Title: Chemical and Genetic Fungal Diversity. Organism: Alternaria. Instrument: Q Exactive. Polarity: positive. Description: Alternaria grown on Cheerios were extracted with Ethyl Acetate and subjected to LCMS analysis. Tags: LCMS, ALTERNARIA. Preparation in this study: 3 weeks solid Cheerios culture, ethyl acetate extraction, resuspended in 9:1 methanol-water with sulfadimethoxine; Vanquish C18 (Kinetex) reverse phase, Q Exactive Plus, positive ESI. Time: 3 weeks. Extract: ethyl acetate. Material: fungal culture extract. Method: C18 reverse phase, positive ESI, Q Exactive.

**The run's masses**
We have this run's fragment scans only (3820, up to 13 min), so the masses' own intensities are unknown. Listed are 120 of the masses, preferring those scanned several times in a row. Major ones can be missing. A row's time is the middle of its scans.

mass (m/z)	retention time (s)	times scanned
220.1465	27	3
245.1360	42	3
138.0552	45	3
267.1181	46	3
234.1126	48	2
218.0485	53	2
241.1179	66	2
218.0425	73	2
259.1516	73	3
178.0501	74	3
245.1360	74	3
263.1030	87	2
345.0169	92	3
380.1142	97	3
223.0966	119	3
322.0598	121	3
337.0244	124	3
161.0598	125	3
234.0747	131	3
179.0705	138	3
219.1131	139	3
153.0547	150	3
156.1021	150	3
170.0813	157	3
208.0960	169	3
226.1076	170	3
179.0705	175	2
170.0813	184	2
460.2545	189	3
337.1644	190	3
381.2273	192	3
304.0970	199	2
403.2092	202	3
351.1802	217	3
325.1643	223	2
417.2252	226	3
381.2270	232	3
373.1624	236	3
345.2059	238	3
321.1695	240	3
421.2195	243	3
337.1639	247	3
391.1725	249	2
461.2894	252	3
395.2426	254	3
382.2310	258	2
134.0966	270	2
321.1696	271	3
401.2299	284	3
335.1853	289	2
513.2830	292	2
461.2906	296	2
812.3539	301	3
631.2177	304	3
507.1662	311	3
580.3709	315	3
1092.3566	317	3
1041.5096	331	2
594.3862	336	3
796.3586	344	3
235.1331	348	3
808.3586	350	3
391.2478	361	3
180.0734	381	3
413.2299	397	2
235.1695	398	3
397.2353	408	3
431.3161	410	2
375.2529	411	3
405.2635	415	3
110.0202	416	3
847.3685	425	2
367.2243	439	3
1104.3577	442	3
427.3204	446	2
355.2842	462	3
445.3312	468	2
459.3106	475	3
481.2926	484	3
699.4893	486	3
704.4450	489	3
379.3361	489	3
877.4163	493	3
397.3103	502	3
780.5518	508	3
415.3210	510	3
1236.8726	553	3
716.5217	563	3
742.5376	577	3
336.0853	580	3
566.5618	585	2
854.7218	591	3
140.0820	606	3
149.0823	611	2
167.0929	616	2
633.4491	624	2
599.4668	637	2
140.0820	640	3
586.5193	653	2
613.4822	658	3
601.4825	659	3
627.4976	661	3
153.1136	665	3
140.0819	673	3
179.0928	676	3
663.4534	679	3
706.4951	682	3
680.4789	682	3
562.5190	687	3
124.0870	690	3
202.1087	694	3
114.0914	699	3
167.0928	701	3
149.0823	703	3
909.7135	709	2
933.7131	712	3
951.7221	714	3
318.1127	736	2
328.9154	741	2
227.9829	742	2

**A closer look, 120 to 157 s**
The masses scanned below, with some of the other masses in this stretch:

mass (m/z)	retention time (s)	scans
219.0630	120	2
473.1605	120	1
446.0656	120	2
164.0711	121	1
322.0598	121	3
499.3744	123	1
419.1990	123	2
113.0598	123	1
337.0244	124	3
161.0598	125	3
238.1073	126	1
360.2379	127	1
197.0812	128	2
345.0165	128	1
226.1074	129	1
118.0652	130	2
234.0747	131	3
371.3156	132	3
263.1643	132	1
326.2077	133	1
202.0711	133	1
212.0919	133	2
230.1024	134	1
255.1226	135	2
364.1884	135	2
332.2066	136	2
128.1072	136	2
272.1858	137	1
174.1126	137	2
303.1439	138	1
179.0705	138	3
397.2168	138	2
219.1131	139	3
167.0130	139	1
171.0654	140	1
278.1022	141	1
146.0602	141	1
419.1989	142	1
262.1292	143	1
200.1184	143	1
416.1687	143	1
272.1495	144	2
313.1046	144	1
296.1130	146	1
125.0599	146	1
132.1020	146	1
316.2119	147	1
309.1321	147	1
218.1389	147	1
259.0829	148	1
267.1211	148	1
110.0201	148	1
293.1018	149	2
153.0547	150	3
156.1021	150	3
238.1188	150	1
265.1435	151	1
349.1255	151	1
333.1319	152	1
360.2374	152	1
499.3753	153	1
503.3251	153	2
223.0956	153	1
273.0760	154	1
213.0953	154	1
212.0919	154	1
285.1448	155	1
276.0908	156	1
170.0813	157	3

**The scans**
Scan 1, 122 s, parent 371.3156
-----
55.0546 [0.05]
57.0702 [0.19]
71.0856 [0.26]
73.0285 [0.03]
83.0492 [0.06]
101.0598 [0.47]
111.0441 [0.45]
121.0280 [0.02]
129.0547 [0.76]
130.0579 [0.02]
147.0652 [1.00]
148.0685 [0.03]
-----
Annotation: Level 2: Di(2-ethylhexyl) adipate | C22H42O4 | [M+H]+ | CCCCC(CC)COC(=O)CCCCC(=O)OCC(CC)CCCC. Belongs to Lipids and lipid-like molecules > Fatty Acyls.
Peaks: 55.0546 C4H7+ | 57.0702 C4H9+ from *CCCC | 71.0856 C5H11+ | 101.0598 C5H9O2+ | 111.0441 C6H7O2+ | 129.0547 C6H9O3+ | 147.0652 C6H11O4+

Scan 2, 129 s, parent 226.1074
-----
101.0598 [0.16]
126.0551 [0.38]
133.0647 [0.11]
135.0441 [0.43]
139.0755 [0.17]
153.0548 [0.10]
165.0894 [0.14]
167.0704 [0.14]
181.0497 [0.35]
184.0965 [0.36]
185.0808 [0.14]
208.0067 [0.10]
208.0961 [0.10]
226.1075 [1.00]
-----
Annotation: The ion is C11H16NO4+.
Peaks: 101.0598 C5H9O2+ | 126.0551 C6H8NO2+ | 133.0647 C9H9O+ (C2H7NO3 lost) | 135.0441 C8H7O2+ (C3H9NO2 lost) | 139.0755 C8H11O2+ (C3H5NO2 lost) | 153.0548 C8H9O3+ (C3H7NO lost) | 167.0704 C9H11O3+ (C2H5NO lost) | 181.0497 C9H9O4+ (C2H7N lost) | 184.0965 C9H14NO3+ (C2H2O lost) | 185.0808 C9H13O4+ (C2H3N lost) | 208.0961 C11H14NO3+ (H2O lost) | 226.1075 C11H16NO4+ (precursor)

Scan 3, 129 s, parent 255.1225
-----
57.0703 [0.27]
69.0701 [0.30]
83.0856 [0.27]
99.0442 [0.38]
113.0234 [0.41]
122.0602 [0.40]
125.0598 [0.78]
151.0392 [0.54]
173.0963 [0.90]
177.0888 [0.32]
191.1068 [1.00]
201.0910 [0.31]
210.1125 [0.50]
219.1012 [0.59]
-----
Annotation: Likely formula C13H18O5 ([M+H]+, ion C13H19O5+).
Peaks: 57.0703 C4H9+ | 69.0701 C5H9+ | 83.0856 C6H11+ | 99.0442 C5H7O2+ | 113.0234 C5H5O3+ | 125.0598 C7H9O2+ | 151.0392 C8H7O3+ | 173.0963 C12H13O+ | 191.1068 C12H15O2+ (CH2O2 + H2O lost) | 201.0910 C13H13O2+ (3 H2O lost) | 219.1012 C13H15O3+ (2 H2O lost)

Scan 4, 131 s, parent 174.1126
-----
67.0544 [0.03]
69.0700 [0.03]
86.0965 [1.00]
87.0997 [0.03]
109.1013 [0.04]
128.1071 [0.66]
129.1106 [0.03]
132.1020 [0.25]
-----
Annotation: [M+H]+, C8H15NO3, CC(=O)NC(CC(C)C)C(=O)O, N-acetyl-l-leucine [level 2] Ambiguous: N-Acetyl-D-allo-isoleucine (CCC(C)C(N=C(C)O)C(=O)O) fits too. Belongs to Organic acids and derivatives > Carboxylic acids and derivatives.
Peaks: 86.0965 C5H12N+ (C3H4O3 lost) | 128.1071 C7H14NO+ (CH2O2 lost) | 132.1020 C6H14NO2+ (C2H2O lost)

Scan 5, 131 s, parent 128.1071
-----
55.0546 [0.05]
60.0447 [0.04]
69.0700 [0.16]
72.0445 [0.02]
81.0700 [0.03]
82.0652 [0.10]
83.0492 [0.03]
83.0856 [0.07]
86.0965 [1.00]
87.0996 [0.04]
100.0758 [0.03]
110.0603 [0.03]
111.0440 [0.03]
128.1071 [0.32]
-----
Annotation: The ion is C7H14NO+.
Candidates, with the chance of each: 3-Amino-5-methylhexanoic acid, CC(C)CC(N)CC(=O)O as [M+H-H2O]+ 0.24 | 4-butylazetidin-2-one, CCCCC1CC(=O)N1 as [M+H]+ 0.05 | 3-Amino-4-methylhexanoic acid, CCC(C)C(N)CC(=O)O as [M+H-H2O]+ 0.04 | 4-(2-methylpropyl)azetidin-2-one, CC(C)CC1CC(=O)N1 as [M+H]+ 0.03 | other 0.64
Peaks: 55.0546 C4H7+ (C3H7NO lost) | 60.0447 C2H6NO+ (C5H8 lost) | 69.0700 C5H9+ (C2H5NO lost) | 82.0652 C5H8N+ (C2H6O lost) | 83.0856 C6H11+ (CH3NO lost) | 86.0965 C5H12N+ (C2H2O lost) | 128.1071 C7H14NO+ (precursor)

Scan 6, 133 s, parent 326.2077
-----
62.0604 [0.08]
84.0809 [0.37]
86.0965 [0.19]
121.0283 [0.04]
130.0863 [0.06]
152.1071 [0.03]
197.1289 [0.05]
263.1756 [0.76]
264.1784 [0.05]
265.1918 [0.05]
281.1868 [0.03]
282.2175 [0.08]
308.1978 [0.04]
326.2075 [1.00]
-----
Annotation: The ion is C16H28N3O4+. Likely class: Carboxylic acids and derivatives.
Peaks: 62.0604 C2H8NO+ | 84.0809 C5H10N+ | 86.0965 C5H12N+ | 121.0283 C7H5O2+ | 130.0863 C6H12NO2+ | 152.1071 C9H14NO+ | 197.1289 C10H17N2O2+ | 263.1756 C15H23N2O2+ (CH5NO2 lost) | 265.1918 C15H25N2O2+ (CH3NO2 lost) | 282.2175 C15H28N3O2+ (CO2 lost) | 308.1978 C16H26N3O3+ (H2O lost) | 326.2075 C16H28N3O4+ (precursor)

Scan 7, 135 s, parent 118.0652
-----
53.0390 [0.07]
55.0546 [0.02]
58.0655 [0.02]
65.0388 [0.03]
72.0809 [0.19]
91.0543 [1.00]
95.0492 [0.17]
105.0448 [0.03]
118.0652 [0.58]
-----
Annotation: The ion is C8H8N+.
Peaks: 53.0390 C4H5+ (C4H3N lost) | 91.0543 C7H7+ (HCN lost) | 118.0652 C8H8N+ (precursor)

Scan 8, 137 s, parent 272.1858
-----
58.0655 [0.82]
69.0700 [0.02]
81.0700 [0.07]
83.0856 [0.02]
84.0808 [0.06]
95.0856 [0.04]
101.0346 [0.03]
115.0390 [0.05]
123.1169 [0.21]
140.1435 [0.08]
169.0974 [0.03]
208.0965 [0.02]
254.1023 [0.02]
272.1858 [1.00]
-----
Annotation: Likely formula C14H25NO4 ([M+H]+, ion C14H26NO4+). Likely class: Fatty Acyls.
Candidates for C14H25NO4 [M+H]+, with the chance of each: COC(=O)CCC(=O)OC1CC(C)(C)NC(C)(C)C1 0.25 | CC1(C)CC(OC(=O)CCCC(=O)O)CC(C)(C)N1 0.23 | CC(CC(=O)OC1CC(C)(C)NC(C)(C)C1)C(=O)O 0.04 | other 0.48
Peaks: 58.0655 C3H8N+ | 81.0700 C6H9+ | 84.0808 C5H10N+ | 95.0856 C7H11+ | 115.0390 C5H7O3+ | 123.1169 C9H15+ | 140.1435 C9H18N+ | 272.1858 C14H26NO4+ (precursor)

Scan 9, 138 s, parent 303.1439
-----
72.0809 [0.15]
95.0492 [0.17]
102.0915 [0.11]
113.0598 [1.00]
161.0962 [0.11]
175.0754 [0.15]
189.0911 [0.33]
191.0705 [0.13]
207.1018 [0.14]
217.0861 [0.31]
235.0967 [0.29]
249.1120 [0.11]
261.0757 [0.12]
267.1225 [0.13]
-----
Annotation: Likely formula C14H22O7 ([M+H]+, ion C14H23O7+).
Peaks: 95.0492 C6H7O+ | 113.0598 C6H9O2+ | 161.0962 C11H13O+ | 175.0754 C11H11O2+ | 189.0911 C12H13O2+ | 191.0705 C11H11O3+ | 207.1018 C12H15O3+ | 217.0861 C13H13O3+ | 235.0967 C13H15O4+ | 249.1120 C14H17O4+ (3 H2O lost) | 267.1225 C14H19O5+ (2 H2O lost)

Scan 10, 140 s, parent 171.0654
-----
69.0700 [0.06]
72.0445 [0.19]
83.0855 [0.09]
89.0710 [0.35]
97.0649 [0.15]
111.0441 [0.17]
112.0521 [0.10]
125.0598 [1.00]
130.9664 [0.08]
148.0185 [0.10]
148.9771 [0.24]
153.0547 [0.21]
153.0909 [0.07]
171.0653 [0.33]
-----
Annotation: Likely formula C8H10O4 ([M+H]+, ion C8H11O4+).
Candidates for C8H10O4 [M+H]+, with the chance of each: Penicillic acid, C=C(C)C(=O)C(=CC(=O)O)OC 0.15 | 5-hydroxy-4-methoxy-5-prop-1-en-2-ylfuran-2-one, C=C(C)C1(O)OC(=O)C=C1OC 0.06 | other 0.79
Peaks: 69.0700 C5H9+ | 83.0855 C6H11+ (C2O4 lost) | 97.0649 C6H9O+ (C2H2O3 lost) | 111.0441 C6H7O2+ (C2H4O2 lost) | 125.0598 C7H9O2+ (CH2O2 lost) | 153.0547 C8H9O3+ (H2O lost) | 171.0653 C8H11O4+ (precursor)

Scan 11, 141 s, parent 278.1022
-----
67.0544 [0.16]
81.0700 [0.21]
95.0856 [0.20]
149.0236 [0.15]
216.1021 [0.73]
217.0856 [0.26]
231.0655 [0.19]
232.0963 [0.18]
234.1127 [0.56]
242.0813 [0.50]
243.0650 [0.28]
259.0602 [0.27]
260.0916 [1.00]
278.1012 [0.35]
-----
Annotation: The ion is C14H16NO5+.
Peaks: 67.0544 C5H7+ | 81.0700 C6H9+ | 95.0856 C7H11+ | 149.0236 C8H5O3+ | 216.1021 C13H14NO2+ (CH2O3 lost) | 217.0856 C13H13O3+ (CH3NO2 lost) | 231.0655 C13H11O4+ (CH5NO lost) | 232.0963 C13H14NO3+ (CH2O2 lost) | 234.1127 C13H16NO3+ (CO2 lost) | 242.0813 C14H12NO3+ (2 H2O lost) | 243.0650 C14H11O4+ (H2O + NH3 lost) | 260.0916 C14H14NO4+ (H2O lost) | 278.1012 C14H16NO5+ (precursor)

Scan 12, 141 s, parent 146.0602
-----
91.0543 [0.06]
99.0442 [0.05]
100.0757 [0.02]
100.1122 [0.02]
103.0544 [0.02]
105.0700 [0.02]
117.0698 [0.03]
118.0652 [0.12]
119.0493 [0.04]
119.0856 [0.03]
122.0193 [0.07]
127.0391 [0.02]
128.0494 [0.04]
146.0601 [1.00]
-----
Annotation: The ion is C9H8NO+. Possibly formed in the source.
Peaks: 91.0543 C7H7+ (C2HNO lost) | 103.0544 C8H7+ (HNCO lost) | 118.0652 C8H8N+ (CO lost) | 119.0493 C8H7O+ (HCN lost) | 128.0494 C9H6N+ (H2O lost) | 146.0601 C9H8NO+ (precursor)

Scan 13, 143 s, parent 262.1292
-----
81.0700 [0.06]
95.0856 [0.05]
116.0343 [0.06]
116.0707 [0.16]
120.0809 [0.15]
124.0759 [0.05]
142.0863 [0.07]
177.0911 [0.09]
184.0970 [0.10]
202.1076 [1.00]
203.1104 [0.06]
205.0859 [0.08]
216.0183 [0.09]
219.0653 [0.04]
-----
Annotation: Likely formula C11H19NO6 ([M+H]+, ion C11H20NO6+).
Candidates for C11H19NO6 [M+H]+, with the chance of each: CC(=O)OCC(C)(C)C(O)C(=O)NCCC(=O)O (in silico) 0.13 | CC(=O)OC(=O)CCNC(=O)C(O)C(C)(C)CO 0.06 | other 0.81
Peaks: 81.0700 C6H9+ | 95.0856 C7H11+ | 116.0343 C4H6NO3+ | 116.0707 C5H10NO2+ | 120.0809 C8H10N+ | 124.0759 C7H10NO+ | 142.0863 C7H12NO2+ | 184.0970 C9H14NO3+ (C2H6O3 lost) | 202.1076 C9H16NO4+ (C2H4O2 lost)

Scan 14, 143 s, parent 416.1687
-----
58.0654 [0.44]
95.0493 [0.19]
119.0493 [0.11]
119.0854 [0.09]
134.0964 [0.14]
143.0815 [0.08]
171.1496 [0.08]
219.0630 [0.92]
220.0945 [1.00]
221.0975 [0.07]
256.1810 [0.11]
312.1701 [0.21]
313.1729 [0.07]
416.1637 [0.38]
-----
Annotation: Fragments with one fitting formula: 171.1496 C9H19N2O+, 143.0815 C6H11N2O2+, 134.0964 C9H12N+, 119.0854 C9H11+, 95.0493 C6H7O+, 58.0654 C3H8N+. No formula scored well. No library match.

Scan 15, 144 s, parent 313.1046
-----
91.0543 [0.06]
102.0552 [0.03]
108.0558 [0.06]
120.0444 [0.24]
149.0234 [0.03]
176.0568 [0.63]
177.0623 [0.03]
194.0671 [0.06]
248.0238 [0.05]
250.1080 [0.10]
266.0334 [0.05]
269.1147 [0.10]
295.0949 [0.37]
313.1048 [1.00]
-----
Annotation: [M+H]+ of C14H12N6O3. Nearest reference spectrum Pteroic acid, Nc1nc(=O)c2nc(CNc3ccc(C(=O)O)cc3)cnc2[nH]1; the fit is partial, so an isomer is as likely. Class: Organoheterocyclic compounds / Pteridines and derivatives.
Peaks: 108.0558 C5H6N3+ | 120.0444 C7H6NO+ | 176.0568 C7H6N5O+ | 194.0671 C7H8N5O2+ | 269.1147 C13H13N6O+ (CO2 lost) | 295.0949 C14H11N6O2+ (H2O lost) | 313.1048 C14H13N6O3+ (precursor)

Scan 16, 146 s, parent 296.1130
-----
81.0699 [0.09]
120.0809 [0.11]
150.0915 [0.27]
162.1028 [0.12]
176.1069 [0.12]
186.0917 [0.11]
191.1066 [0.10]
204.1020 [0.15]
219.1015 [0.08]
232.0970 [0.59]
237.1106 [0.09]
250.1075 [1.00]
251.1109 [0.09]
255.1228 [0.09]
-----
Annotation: Likely formula C14H17NO6 ([M+H]+, ion C14H18NO6+).
Peaks: 81.0699 C6H9+ | 120.0809 C8H10N+ | 150.0915 C9H12NO+ | 176.1069 C11H14NO+ | 186.0917 C12H12NO+ | 191.1066 C12H15O2+ | 204.1020 C12H14NO2+ (C2H4O4 lost) | 219.1015 C13H15O3+ (CH3NO3 lost) | 232.0970 C13H14NO3+ (CH2O2 + H2O lost) | 250.1075 C13H16NO4+ (CH2O2 lost)

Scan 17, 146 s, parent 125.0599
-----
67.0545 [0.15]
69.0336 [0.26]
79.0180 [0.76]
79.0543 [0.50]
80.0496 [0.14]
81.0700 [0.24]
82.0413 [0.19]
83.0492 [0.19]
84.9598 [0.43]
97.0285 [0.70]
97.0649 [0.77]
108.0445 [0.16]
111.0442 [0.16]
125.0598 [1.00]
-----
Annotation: The ion is C7H9O2+.
Peaks: 67.0545 C5H7+ (C2H2O2 lost) | 69.0336 C4H5O+ (C3H4O lost) | 79.0180 C5H3O+ (C2H6O lost) | 79.0543 C6H7+ (CH2O2 lost) | 81.0700 C6H9+ (CO2 lost) | 83.0492 C5H7O+ (C2H2O lost) | 97.0285 C5H5O2+ (C2H4 lost) | 97.0649 C6H9O+ (CO lost) | 111.0442 C6H7O2+ (CH2 lost) | 125.0598 C7H9O2+ (precursor)

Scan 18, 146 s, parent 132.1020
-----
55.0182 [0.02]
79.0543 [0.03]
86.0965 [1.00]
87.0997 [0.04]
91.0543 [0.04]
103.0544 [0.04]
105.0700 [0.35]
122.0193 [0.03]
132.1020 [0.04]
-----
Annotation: Likely formula C6H13NO2 ([M+H]+, ion C6H14NO2+). Likely class: Carboxylic acids and derivatives.
Candidates for C6H13NO2 [M+H]+, with the chance of each: Leucine, CC(C)CC(N)C(=O)O 0.15 | Isoleucine, CCC(C)C(N)C(=O)O 0.04 | Norleucine, CCCCC(N)C(=O)O 0.04 | other 0.77
Peaks: 86.0965 C5H12N+ (CH2O2 lost) | 132.1020 C6H14NO2+ (precursor)

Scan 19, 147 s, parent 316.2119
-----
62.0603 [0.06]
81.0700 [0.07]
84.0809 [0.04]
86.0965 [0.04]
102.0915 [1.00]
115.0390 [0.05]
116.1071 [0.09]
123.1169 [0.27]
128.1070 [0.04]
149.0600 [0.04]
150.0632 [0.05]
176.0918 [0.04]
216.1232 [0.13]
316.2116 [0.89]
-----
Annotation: [M+H]+ of C16H29NO5; a weak lead is COC(=O)CCC(=O)OCCN1C(C)(C)CC(O)CC1(C)C or something close to it.
Candidates for C16H29NO5 [M+H]+, with the chance of each: COC(=O)CCC(=O)OCCN1C(C)(C)CC(O)CC1(C)C 0.20 | C=C(CC(=O)OC)OOCCN1C(C)(C)CC(O)CC1(C)C 0.06 | COC(=O)CCC(=O)OCCN1C(C)(C)CCC(O)C1(C)C 0.05 | COC(=O)CCC(=O)OC1CC(C)(C)N(CCO)C(C)(C)C1 (in silico) 0.03 | other 0.66
Peaks: 62.0603 C2H8NO+ | 81.0700 C6H9+ | 84.0809 C5H10N+ | 102.0915 C5H12NO+ | 115.0390 C5H7O3+ | 116.1071 C6H14NO+ | 123.1169 C9H15+ | 128.1070 C7H14NO+ | 149.0600 C9H9O2+ | 216.1232 C10H18NO4+ | 316.2116 C16H30NO5+ (precursor)

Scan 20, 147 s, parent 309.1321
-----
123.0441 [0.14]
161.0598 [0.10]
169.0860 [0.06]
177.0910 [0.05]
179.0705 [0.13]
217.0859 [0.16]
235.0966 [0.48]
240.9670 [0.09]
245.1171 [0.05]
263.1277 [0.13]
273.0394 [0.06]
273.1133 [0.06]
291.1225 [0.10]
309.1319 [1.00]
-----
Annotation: Tentative composition C14H22NaO6+. This ion alone may not settle the call.
Peaks: 123.0441 C7H7O2+ | 161.0598 C10H9O2+ | 169.0860 C9H13O3+ | 177.0910 C11H13O2+ | 179.0705 C10H11O3+ | 217.0859 C13H13O3+ | 235.0966 C13H15O4+ | 309.1319 C14H22NaO6+ (precursor)

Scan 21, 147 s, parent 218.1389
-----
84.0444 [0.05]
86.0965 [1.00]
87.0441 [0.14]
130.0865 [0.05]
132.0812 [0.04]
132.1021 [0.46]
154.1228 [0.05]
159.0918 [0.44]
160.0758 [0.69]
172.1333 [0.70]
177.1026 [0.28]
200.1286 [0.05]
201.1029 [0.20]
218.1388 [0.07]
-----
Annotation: The ion is C10H20NO4+. Likely class: Carboxylic acids and derivatives. This scan alone may not settle the call.
Peaks: 84.0444 C4H6NO+ | 86.0965 C5H12N+ | 87.0441 C4H7O2+ | 130.0865 C6H12NO2+ (C4H8O2 lost) | 132.0812 C9H10N+ | 132.1021 C6H14NO2+ (C4H6O2 lost) | 154.1228 C9H16NO+ (CH2O2 + H2O lost) | 172.1333 C9H18NO2+ (CH2O2 lost) | 200.1286 C10H18NO3+ (H2O lost) | 218.1388 C10H20NO4+ (precursor)

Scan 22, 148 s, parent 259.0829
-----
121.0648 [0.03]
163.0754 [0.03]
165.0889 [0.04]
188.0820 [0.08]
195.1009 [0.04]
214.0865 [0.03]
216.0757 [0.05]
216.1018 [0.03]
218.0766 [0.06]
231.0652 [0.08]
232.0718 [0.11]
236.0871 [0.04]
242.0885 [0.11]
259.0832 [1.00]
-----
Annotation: Tentative composition C12H11N4O3+. This scan alone may not settle the call.

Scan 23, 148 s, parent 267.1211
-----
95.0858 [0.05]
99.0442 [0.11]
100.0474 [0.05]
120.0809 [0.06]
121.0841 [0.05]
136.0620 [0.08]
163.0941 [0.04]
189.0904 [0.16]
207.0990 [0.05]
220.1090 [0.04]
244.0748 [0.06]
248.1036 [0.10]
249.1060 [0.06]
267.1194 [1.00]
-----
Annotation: Precursor loses C2H4O2 to 207.0990. Fragments with one fitting formula: 136.0620 C5H6N5+, 120.0809 C8H10N+, 99.0442 C5H7O2+, 95.0858 C7H11+. Possible markers: 136.0620 (protonated adenine), 120.0809 (phenylalanine immonium). No formula scored well. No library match.

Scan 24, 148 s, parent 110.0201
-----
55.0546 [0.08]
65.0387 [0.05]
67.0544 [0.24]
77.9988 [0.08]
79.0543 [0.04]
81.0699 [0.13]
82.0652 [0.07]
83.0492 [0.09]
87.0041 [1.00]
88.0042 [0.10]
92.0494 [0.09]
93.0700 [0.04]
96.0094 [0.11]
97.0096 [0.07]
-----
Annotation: No formula scored well. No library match.

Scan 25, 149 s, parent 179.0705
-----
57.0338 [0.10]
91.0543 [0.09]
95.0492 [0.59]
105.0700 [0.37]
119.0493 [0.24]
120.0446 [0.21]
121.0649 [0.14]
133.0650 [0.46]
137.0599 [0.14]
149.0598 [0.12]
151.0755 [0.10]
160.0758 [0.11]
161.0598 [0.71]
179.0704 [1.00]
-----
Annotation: The ion is C10H11O3+.
Peaks: 57.0338 C3H5O+ | 91.0543 C7H7+ (C3H4O3 lost) | 95.0492 C6H7O+ (C4H4O2 lost) | 105.0700 C8H9+ (C2H2O3 lost) | 119.0493 C8H7O+ (C2H4O2 lost) | 121.0649 C8H9O+ (C2H2O2 lost) | 133.0650 C9H9O+ (CH2O2 lost) | 137.0599 C8H9O2+ (C2H2O lost) | 149.0598 C9H9O2+ (CH2O lost) | 151.0755 C9H11O2+ (CO lost) | 161.0598 C10H9O2+ (H2O lost) | 179.0704 C10H11O3+ (precursor)

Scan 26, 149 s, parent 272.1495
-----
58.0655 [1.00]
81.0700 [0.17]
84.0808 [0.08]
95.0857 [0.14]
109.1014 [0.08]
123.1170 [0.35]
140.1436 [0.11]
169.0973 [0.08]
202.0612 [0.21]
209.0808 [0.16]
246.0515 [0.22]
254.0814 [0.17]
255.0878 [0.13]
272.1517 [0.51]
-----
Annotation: Tentative composition C13H22NO5+. This scan alone may not settle the call.
Peaks: 58.0655 C3H8N+ | 81.0700 C6H9+ | 84.0808 C5H10N+ | 95.0857 C7H11+ | 109.1014 C8H13+ | 123.1170 C9H15+ | 140.1436 C9H18N+ | 209.0808 C11H13O4+ | 272.1517 C13H22NO5+ (precursor)

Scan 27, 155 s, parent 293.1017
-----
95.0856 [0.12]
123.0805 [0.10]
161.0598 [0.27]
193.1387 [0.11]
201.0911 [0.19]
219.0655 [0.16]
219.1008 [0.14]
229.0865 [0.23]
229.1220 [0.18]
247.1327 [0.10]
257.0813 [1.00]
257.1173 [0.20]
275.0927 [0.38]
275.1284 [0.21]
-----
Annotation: Likely formula C15H16O6 ([M+H]+, ion C15H17O6+).
Candidates for C15H16O6 [M+H]+, with the chance of each: Altenuene, COc1cc(O)c2c(c1)C1=CC(O)C(O)CC1(C)OC2=O 0.31 | other 0.69
Peaks: 95.0856 C7H11+ | 123.0805 C8H11O+ | 161.0598 C10H9O2+ | 201.0911 C13H13O2+ (C2H4O4 lost) | 219.0655 C12H11O4+ (C3H6O2 lost) | 219.1008 C13H15O3+ (C2H2O3 lost) | 229.0865 C14H13O3+ (CH2O2 + H2O lost) | 257.0813 C15H13O4+ (2 H2O lost) | 275.0927 C15H15O5+ (H2O lost)

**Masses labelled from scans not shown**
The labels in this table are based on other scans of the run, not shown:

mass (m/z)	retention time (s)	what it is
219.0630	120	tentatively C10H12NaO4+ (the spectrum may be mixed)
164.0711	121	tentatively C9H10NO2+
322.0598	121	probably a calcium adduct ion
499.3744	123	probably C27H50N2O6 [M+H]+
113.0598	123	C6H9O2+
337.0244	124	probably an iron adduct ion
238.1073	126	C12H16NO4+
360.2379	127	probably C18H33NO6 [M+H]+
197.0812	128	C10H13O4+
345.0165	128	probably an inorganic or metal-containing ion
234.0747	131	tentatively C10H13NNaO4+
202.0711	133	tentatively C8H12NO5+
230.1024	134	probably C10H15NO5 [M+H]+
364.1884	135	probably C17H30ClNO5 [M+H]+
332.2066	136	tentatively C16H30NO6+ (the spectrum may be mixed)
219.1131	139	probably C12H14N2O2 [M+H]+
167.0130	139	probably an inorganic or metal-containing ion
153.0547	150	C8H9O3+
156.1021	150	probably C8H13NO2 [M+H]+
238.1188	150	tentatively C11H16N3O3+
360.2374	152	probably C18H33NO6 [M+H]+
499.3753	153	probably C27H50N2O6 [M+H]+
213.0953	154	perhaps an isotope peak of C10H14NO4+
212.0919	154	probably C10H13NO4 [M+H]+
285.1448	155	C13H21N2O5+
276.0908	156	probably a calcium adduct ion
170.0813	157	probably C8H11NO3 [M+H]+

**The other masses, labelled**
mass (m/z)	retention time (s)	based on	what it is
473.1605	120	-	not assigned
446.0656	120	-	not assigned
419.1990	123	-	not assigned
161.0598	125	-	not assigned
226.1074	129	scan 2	C11H16NO4+
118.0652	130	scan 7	C8H8N+
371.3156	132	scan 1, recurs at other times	putatively Di(2-ethylhexyl) adipate, C22H42O4 [M+H]+, usually a lab contaminant (perhaps background, or a peak's tail)
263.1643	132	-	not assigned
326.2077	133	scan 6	C16H28N3O4+
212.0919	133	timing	probably [M+H-H2O]+ of the molecule that gives 230.1024 (C10H15NO5)
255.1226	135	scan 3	probably C13H18O5 [M+H]+
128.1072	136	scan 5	C7H14NO+
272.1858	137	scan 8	probably C14H25NO4 [M+H]+
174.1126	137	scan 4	putatively N-acetyl-l-leucine or an isomer, C8H15NO3 [M+H]+
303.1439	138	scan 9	probably C14H22O7 [M+H]+
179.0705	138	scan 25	C10H11O3+
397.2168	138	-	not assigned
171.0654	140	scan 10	probably C8H10O4 [M+H]+
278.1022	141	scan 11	C14H16NO5+
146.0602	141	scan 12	C9H8NO+
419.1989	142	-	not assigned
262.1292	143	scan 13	probably C11H19NO6 [M+H]+
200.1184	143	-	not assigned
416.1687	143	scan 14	not assigned
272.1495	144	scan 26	tentatively C13H22NO5+
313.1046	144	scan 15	tentatively Pteroic acid or an isomer, C14H12N6O3 [M+H]+
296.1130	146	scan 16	probably C14H17NO6 [M+H]+
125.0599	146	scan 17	C7H9O2+
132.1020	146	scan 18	probably C6H13NO2 [M+H]+
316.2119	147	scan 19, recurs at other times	tentatively COC(=O)CCC(=O)OCCN1C(C)(C)CC(O)CC1(C)C or an isomer, C16H29NO5 [M+H]+, usually a lab contaminant (perhaps background, or a peak's tail)
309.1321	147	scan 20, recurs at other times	tentatively C14H22NaO6+ (perhaps background, or a peak's tail)
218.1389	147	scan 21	probably C10H20NO4+
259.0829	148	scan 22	tentatively C12H11N4O3+
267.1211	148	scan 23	not assigned
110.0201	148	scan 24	not assigned
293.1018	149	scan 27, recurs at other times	probably C15H16O6 [M+H]+ (perhaps background, or a peak's tail)
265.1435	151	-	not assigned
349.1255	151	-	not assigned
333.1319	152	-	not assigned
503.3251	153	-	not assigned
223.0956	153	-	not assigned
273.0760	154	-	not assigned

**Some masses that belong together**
- At 134 s, 2 masses probably come from one molecule, C10H15NO5: 230.1024 [M+H]+ and 212.0919 [M+H-H2O]+.